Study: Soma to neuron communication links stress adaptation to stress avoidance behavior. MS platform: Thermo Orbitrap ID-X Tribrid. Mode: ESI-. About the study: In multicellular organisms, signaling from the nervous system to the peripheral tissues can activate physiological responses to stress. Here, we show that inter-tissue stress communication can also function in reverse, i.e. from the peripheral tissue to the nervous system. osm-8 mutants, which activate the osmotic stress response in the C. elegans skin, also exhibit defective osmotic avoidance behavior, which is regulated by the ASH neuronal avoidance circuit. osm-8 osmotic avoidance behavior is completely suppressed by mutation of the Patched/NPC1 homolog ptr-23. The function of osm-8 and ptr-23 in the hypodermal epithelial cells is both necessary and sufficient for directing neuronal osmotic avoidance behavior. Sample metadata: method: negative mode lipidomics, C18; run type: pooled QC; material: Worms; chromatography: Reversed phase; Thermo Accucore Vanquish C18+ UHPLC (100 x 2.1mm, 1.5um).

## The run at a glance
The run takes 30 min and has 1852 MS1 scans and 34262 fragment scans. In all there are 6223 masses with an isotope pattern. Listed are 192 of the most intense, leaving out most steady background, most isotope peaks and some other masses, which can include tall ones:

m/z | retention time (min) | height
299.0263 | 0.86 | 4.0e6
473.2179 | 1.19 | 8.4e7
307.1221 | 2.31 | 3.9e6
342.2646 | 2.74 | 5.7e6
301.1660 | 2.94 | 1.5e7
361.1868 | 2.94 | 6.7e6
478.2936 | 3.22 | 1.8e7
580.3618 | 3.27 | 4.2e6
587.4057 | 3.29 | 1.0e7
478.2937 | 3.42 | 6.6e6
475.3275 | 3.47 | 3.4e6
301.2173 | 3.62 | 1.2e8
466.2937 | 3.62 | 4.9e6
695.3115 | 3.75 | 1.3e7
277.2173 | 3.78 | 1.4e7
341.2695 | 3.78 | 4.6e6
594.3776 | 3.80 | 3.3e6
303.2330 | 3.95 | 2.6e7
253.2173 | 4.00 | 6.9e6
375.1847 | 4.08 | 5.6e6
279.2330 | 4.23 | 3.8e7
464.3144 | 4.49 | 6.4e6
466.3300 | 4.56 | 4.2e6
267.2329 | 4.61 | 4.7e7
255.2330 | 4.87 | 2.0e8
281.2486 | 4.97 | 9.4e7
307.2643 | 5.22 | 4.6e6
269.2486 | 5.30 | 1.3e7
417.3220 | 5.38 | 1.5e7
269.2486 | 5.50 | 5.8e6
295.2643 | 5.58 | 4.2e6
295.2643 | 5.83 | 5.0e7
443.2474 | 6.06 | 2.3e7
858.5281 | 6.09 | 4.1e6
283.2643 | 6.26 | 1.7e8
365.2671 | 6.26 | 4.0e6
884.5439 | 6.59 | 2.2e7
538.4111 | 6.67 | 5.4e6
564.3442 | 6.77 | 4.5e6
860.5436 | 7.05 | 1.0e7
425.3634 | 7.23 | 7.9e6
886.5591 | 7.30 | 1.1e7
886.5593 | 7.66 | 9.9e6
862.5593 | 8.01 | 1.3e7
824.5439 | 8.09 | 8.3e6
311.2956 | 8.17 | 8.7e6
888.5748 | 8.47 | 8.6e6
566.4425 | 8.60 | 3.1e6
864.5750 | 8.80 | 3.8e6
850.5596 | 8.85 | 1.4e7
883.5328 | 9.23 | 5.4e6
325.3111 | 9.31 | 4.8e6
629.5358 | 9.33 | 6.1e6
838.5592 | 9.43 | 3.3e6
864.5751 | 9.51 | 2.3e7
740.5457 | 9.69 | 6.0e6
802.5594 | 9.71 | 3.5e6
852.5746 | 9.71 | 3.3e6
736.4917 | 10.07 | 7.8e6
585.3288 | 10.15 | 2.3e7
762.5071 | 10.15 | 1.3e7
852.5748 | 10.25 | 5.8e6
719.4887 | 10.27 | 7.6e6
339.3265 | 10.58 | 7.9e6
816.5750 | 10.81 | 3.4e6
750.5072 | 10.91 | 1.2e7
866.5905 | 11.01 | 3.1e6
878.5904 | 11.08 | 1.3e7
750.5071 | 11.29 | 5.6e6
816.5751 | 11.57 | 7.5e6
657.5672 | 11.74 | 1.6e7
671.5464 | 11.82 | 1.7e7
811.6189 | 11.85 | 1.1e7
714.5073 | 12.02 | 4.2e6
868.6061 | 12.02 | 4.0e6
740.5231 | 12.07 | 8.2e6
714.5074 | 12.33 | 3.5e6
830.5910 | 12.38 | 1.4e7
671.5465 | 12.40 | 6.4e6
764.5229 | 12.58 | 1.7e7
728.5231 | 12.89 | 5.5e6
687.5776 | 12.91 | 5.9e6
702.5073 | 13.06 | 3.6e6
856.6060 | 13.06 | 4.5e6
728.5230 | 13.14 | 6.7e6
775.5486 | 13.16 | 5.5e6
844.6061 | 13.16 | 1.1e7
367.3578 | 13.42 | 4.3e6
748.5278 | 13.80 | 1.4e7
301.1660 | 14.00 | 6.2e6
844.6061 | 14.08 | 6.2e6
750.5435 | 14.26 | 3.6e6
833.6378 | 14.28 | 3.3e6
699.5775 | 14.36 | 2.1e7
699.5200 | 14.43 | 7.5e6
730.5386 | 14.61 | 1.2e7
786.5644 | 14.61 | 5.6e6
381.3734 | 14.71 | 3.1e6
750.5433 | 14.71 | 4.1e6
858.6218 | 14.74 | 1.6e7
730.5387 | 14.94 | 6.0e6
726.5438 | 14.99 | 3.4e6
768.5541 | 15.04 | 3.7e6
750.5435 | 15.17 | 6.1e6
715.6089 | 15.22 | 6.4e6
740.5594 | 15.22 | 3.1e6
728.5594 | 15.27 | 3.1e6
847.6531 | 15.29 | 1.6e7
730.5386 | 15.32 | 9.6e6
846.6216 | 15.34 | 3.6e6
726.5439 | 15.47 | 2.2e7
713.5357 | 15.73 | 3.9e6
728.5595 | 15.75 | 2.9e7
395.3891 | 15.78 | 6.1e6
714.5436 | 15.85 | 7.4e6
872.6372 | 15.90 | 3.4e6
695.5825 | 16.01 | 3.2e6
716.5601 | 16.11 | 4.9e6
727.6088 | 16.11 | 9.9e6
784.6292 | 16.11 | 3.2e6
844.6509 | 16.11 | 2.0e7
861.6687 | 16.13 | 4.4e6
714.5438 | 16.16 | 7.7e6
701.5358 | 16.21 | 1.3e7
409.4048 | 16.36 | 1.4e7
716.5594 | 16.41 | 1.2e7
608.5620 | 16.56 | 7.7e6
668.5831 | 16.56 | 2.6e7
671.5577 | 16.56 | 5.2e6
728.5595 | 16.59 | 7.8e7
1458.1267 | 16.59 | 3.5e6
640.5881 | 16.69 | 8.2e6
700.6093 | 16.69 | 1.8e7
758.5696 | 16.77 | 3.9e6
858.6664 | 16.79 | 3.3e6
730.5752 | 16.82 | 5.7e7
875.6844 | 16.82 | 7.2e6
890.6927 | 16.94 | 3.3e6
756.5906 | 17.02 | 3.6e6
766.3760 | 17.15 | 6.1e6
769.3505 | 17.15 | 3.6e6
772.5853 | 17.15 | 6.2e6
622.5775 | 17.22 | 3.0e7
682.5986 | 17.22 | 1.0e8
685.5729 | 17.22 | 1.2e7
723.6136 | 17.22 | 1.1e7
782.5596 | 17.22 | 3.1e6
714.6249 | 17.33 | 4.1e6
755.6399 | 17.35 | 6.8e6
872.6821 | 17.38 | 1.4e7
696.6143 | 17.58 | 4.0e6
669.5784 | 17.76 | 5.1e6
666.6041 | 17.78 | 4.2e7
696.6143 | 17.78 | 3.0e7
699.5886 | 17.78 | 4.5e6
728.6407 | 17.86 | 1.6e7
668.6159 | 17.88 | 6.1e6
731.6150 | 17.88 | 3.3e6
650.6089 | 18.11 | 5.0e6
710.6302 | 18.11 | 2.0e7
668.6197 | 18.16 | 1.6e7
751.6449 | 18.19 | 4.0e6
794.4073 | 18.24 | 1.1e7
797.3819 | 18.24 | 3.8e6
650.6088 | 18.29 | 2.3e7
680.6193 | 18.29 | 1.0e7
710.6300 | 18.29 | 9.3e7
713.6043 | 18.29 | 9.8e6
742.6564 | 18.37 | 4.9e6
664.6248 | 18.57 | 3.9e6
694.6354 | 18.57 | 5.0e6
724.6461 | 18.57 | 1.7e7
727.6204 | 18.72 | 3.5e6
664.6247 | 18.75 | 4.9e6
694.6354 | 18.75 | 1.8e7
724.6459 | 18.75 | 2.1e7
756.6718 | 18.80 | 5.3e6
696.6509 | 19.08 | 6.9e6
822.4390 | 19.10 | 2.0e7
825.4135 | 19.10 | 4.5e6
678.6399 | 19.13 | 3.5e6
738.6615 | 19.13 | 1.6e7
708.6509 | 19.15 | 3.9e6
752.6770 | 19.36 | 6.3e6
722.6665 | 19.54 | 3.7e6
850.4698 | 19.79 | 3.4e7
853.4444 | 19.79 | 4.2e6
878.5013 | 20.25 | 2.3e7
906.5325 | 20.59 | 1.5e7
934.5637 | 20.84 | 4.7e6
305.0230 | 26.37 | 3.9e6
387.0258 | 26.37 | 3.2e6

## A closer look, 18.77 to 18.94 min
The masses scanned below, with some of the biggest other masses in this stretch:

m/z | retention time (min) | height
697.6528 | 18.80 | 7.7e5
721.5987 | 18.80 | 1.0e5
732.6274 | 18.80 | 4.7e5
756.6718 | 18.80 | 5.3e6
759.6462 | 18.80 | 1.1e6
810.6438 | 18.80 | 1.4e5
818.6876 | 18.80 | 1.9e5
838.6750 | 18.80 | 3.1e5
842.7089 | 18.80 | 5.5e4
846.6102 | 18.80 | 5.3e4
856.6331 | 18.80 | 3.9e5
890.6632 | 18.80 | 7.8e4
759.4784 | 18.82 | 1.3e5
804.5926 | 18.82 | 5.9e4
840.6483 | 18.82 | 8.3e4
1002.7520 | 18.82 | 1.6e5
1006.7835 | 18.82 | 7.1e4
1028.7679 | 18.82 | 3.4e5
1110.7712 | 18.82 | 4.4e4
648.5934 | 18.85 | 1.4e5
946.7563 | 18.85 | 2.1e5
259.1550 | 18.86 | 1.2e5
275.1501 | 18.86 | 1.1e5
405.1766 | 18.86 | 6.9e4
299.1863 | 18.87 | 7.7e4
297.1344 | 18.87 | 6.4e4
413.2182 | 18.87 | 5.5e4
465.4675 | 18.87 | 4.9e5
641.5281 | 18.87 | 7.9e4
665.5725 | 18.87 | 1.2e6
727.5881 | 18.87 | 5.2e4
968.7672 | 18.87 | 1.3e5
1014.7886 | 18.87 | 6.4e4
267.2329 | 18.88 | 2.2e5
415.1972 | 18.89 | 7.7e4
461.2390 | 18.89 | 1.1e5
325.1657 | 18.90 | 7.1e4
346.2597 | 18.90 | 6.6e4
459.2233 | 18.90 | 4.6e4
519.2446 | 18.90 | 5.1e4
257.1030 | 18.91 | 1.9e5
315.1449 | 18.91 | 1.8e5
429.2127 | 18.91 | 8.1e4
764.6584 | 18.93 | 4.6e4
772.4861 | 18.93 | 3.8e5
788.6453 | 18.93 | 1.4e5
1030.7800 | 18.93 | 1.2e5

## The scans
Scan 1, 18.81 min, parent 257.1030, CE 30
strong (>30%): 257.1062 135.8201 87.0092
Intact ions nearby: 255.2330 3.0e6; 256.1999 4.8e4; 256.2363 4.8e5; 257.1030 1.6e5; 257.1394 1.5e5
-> Ion formula C12H17O6-; adduct and structure open. This scan alone may not settle the call. The spectrum may be mixed.
Peak assignments:
- 87.0092 C3H3O3- loss of C9H14O3

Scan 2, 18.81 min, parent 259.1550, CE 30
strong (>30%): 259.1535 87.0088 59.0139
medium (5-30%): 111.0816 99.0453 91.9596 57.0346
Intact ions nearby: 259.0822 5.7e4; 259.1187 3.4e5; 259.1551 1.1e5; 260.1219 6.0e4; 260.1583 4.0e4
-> Unknown. The spectrum may be mixed.

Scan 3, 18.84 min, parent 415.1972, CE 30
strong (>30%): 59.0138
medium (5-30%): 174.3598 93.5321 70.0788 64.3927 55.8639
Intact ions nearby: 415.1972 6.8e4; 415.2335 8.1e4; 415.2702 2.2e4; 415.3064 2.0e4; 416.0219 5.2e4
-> Ion formula C20H31O9-; adduct and structure open. This scan alone may not settle the call. The spectrum may be mixed.
Peak assignments:
- 59.0138 C2H3O2-

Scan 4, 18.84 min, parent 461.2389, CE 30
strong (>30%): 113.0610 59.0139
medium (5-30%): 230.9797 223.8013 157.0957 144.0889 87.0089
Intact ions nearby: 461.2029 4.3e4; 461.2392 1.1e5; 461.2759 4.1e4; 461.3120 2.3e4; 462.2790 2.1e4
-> Ion formula probably C22H37O10-. The spectrum may be mixed.
Peak assignments:
- 113.0610 C6H9O2-
- 87.0089 C3H3O3-
- 59.0139 C2H3O2-

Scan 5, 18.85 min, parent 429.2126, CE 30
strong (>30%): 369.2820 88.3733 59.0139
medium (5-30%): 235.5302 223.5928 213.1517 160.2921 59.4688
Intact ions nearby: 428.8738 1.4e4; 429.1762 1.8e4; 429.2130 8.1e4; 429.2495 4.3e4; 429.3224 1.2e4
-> Ion formula probably C21H33O9-. This scan alone may not settle the call. Some main peaks are unassigned, so the spectrum may be mixed. The spectrum may be mixed.

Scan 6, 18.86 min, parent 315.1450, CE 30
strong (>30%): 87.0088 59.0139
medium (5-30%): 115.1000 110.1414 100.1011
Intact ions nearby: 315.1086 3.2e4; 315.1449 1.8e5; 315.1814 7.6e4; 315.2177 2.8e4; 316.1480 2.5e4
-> Ion formula C15H23O7-; adduct and structure open. This scan alone may not settle the call.
Peak assignments:
- 87.0088 C3H3O3-
- 59.0139 C2H3O2-

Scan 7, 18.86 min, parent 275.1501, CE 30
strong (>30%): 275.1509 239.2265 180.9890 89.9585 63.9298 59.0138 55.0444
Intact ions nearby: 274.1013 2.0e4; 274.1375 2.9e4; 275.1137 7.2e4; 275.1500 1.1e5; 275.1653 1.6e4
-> Ion formula C13H23O6-; adduct and structure open. This scan alone may not settle the call. Some main peaks are unassigned, so the spectrum may be mixed.

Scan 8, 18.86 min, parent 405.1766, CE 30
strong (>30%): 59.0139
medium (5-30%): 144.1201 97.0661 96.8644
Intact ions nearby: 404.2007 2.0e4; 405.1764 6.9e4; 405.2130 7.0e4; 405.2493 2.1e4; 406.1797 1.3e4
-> Ion formula probably C18H29O10-. The spectrum may be mixed.
Peak assignments:
- 97.0661 C6H9O-
- 59.0139 C2H3O2-

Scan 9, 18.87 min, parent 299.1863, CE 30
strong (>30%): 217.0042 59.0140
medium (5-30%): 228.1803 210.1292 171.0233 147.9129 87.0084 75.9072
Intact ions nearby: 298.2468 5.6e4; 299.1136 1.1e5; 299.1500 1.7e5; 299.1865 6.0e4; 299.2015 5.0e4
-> Not annotated. The spectrum may be mixed.

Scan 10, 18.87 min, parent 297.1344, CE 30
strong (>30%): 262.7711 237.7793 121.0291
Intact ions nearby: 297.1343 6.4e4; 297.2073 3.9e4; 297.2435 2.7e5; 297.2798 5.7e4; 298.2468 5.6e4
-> Ion formula C15H21O6-; adduct and structure open. This scan alone may not settle the call. The spectrum may be mixed.

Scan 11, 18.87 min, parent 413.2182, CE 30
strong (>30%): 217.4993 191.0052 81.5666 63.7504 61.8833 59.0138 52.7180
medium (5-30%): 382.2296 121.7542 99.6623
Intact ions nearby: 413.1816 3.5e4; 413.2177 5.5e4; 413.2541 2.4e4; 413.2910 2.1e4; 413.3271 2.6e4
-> Ion formula probably C21H33O8-. This scan alone may not settle the call. Some main peaks are unassigned, so the spectrum may be mixed. The spectrum may be mixed.

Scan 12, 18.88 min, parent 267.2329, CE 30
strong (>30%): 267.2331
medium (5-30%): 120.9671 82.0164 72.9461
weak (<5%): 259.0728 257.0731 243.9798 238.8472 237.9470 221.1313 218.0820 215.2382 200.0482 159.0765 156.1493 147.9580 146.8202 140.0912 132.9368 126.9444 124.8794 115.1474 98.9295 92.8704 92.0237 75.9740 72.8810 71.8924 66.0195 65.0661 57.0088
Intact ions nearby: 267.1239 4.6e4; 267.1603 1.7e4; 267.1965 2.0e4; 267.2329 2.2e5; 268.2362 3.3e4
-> Ion formula C17H31O2-; adduct and structure open. This scan alone may not settle the call.

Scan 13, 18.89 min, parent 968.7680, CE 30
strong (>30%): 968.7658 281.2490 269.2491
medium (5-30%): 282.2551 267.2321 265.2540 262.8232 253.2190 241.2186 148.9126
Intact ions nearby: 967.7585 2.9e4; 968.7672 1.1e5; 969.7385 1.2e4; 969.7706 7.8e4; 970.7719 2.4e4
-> Ion C56H107NO9P-, likely [M-H]- of C56H108NO9P; structure open.
Ranked candidates for C56H108NO9P [M-H]-:
- CCCCCCC=CCCCCCCCCCC(=O)OCC(COP(=O)(O)OCCNC(=O)CCCCCCCCCCCCCCC)OC(=O)CCCCCCCCCCCCCCCC, p=0.09
- CCCCCCCCC=CCCCCCCCC(=O)OC(COC(=O)CCCCCCCCCCCCCCCC)COP(=O)(O)OCCNC(=O)CCCCCCCCCCCCCCC, p=0.07
- none of these, p=0.84
Peak assignments:
- 968.7658 C56H107NO9P- precursor
- 281.2490 C18H33O2-
- 269.2491 C17H33O2-
- 267.2321 C17H31O2-
- 265.2540 C18H33O-

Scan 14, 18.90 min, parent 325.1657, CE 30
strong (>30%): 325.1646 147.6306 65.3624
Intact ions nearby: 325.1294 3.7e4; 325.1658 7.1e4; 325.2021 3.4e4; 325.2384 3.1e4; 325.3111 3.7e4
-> Ion formula probably C17H25O6-. Another ion of the same compound would help confirm this. The spectrum may be mixed.

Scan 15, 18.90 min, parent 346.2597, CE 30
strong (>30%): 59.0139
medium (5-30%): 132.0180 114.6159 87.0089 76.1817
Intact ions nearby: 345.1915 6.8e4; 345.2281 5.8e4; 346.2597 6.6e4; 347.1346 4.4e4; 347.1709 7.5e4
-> Ion formula C18H36NO5-; adduct and structure open.
Peak assignments:
- 87.0089 C3H3O3-
- 59.0139 C2H3O2-

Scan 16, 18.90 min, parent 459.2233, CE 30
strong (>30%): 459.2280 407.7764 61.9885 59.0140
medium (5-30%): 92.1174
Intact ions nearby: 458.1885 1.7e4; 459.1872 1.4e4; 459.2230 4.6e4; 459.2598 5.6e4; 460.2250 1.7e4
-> Ion formula probably C22H35O10-. This scan alone may not settle the call. The spectrum may be mixed.
Peak assignments:
- 459.2280 C22H35O10- precursor
- 59.0140 C2H3O2-

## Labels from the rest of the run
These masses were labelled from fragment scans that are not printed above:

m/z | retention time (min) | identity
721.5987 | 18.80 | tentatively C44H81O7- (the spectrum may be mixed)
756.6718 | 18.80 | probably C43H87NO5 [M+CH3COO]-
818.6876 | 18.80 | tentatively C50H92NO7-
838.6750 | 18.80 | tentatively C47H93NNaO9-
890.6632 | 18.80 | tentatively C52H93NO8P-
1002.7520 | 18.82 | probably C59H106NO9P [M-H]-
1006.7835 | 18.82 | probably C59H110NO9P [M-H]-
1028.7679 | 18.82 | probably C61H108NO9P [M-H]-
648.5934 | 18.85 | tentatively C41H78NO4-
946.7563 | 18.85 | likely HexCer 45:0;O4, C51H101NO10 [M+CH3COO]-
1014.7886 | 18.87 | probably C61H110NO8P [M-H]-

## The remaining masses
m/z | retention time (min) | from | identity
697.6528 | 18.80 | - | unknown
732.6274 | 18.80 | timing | probably [M+Cl]- of the molecule that gives 756.6718 (C43H87NO5)
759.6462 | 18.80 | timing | probably [M+NO3]- of the molecule that gives 756.6718 (C43H87NO5)
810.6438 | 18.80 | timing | probably [M+CF3COO]- of the molecule that gives 756.6718 (C43H87NO5)
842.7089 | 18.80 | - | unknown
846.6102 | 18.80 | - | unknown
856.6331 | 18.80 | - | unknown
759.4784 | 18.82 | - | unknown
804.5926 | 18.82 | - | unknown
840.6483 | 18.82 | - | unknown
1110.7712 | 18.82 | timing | probably [M-H+CH3COONa]- of the molecule that gives 1028.7679 (C61H108NO9P)
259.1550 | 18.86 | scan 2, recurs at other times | unknown (perhaps background, or a peak's tail)
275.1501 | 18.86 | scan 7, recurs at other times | probably C13H23O6- (the spectrum may be mixed) (perhaps background, or a peak's tail)
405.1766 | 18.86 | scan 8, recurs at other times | tentatively C18H29O10- (the spectrum may be mixed) (perhaps background, or a peak's tail)
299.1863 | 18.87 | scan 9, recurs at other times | unknown (perhaps background, or a peak's tail)
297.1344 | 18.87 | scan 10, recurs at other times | probably C15H21O6- (the spectrum may be mixed) (perhaps background, or a peak's tail)
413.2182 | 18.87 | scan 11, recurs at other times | tentatively C21H33O8- (the spectrum may be mixed) (perhaps background, or a peak's tail)
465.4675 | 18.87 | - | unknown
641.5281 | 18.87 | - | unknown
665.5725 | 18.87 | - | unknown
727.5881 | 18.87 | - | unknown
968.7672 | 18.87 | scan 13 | probably C56H108NO9P [M-H]-
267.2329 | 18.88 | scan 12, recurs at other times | probably C17H31O2- (perhaps background, or a peak's tail)
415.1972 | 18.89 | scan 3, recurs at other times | probably C20H31O9- (the spectrum may be mixed) (perhaps background, or a peak's tail)
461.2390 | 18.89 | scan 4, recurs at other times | tentatively C22H37O10- (the spectrum may be mixed) (perhaps background, or a peak's tail)
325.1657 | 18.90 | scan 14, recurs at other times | tentatively C17H25O6- (the spectrum may be mixed) (perhaps background, or a peak's tail)
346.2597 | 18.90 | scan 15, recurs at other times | C18H36NO5- (perhaps background, or a peak's tail)
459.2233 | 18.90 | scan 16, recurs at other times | tentatively C22H35O10- (the spectrum may be mixed) (perhaps background, or a peak's tail)
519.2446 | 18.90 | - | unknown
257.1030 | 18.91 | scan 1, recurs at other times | probably C12H17O6- (the spectrum may be mixed) (perhaps background, or a peak's tail)
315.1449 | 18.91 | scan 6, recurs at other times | probably C15H23O7- (perhaps background, or a peak's tail)
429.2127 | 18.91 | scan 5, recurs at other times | tentatively C21H33O9- (the spectrum may be mixed) (perhaps background, or a peak's tail)
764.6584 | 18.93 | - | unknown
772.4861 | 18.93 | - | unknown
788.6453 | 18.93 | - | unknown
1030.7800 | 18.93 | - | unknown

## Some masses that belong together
- At 18.80 min, 4 masses probably come from one molecule, C43H87NO5: 756.6718 [M+CH3COO]-, 732.6274 [M+Cl]-, 759.6462 [M+NO3]- and 810.6438 [M+CF3COO]-.
- At 18.82 min, 2 masses probably come from one molecule, C61H108NO9P: 1028.7679 [M-H]- and 1110.7712 [M-H+CH3COONa]-.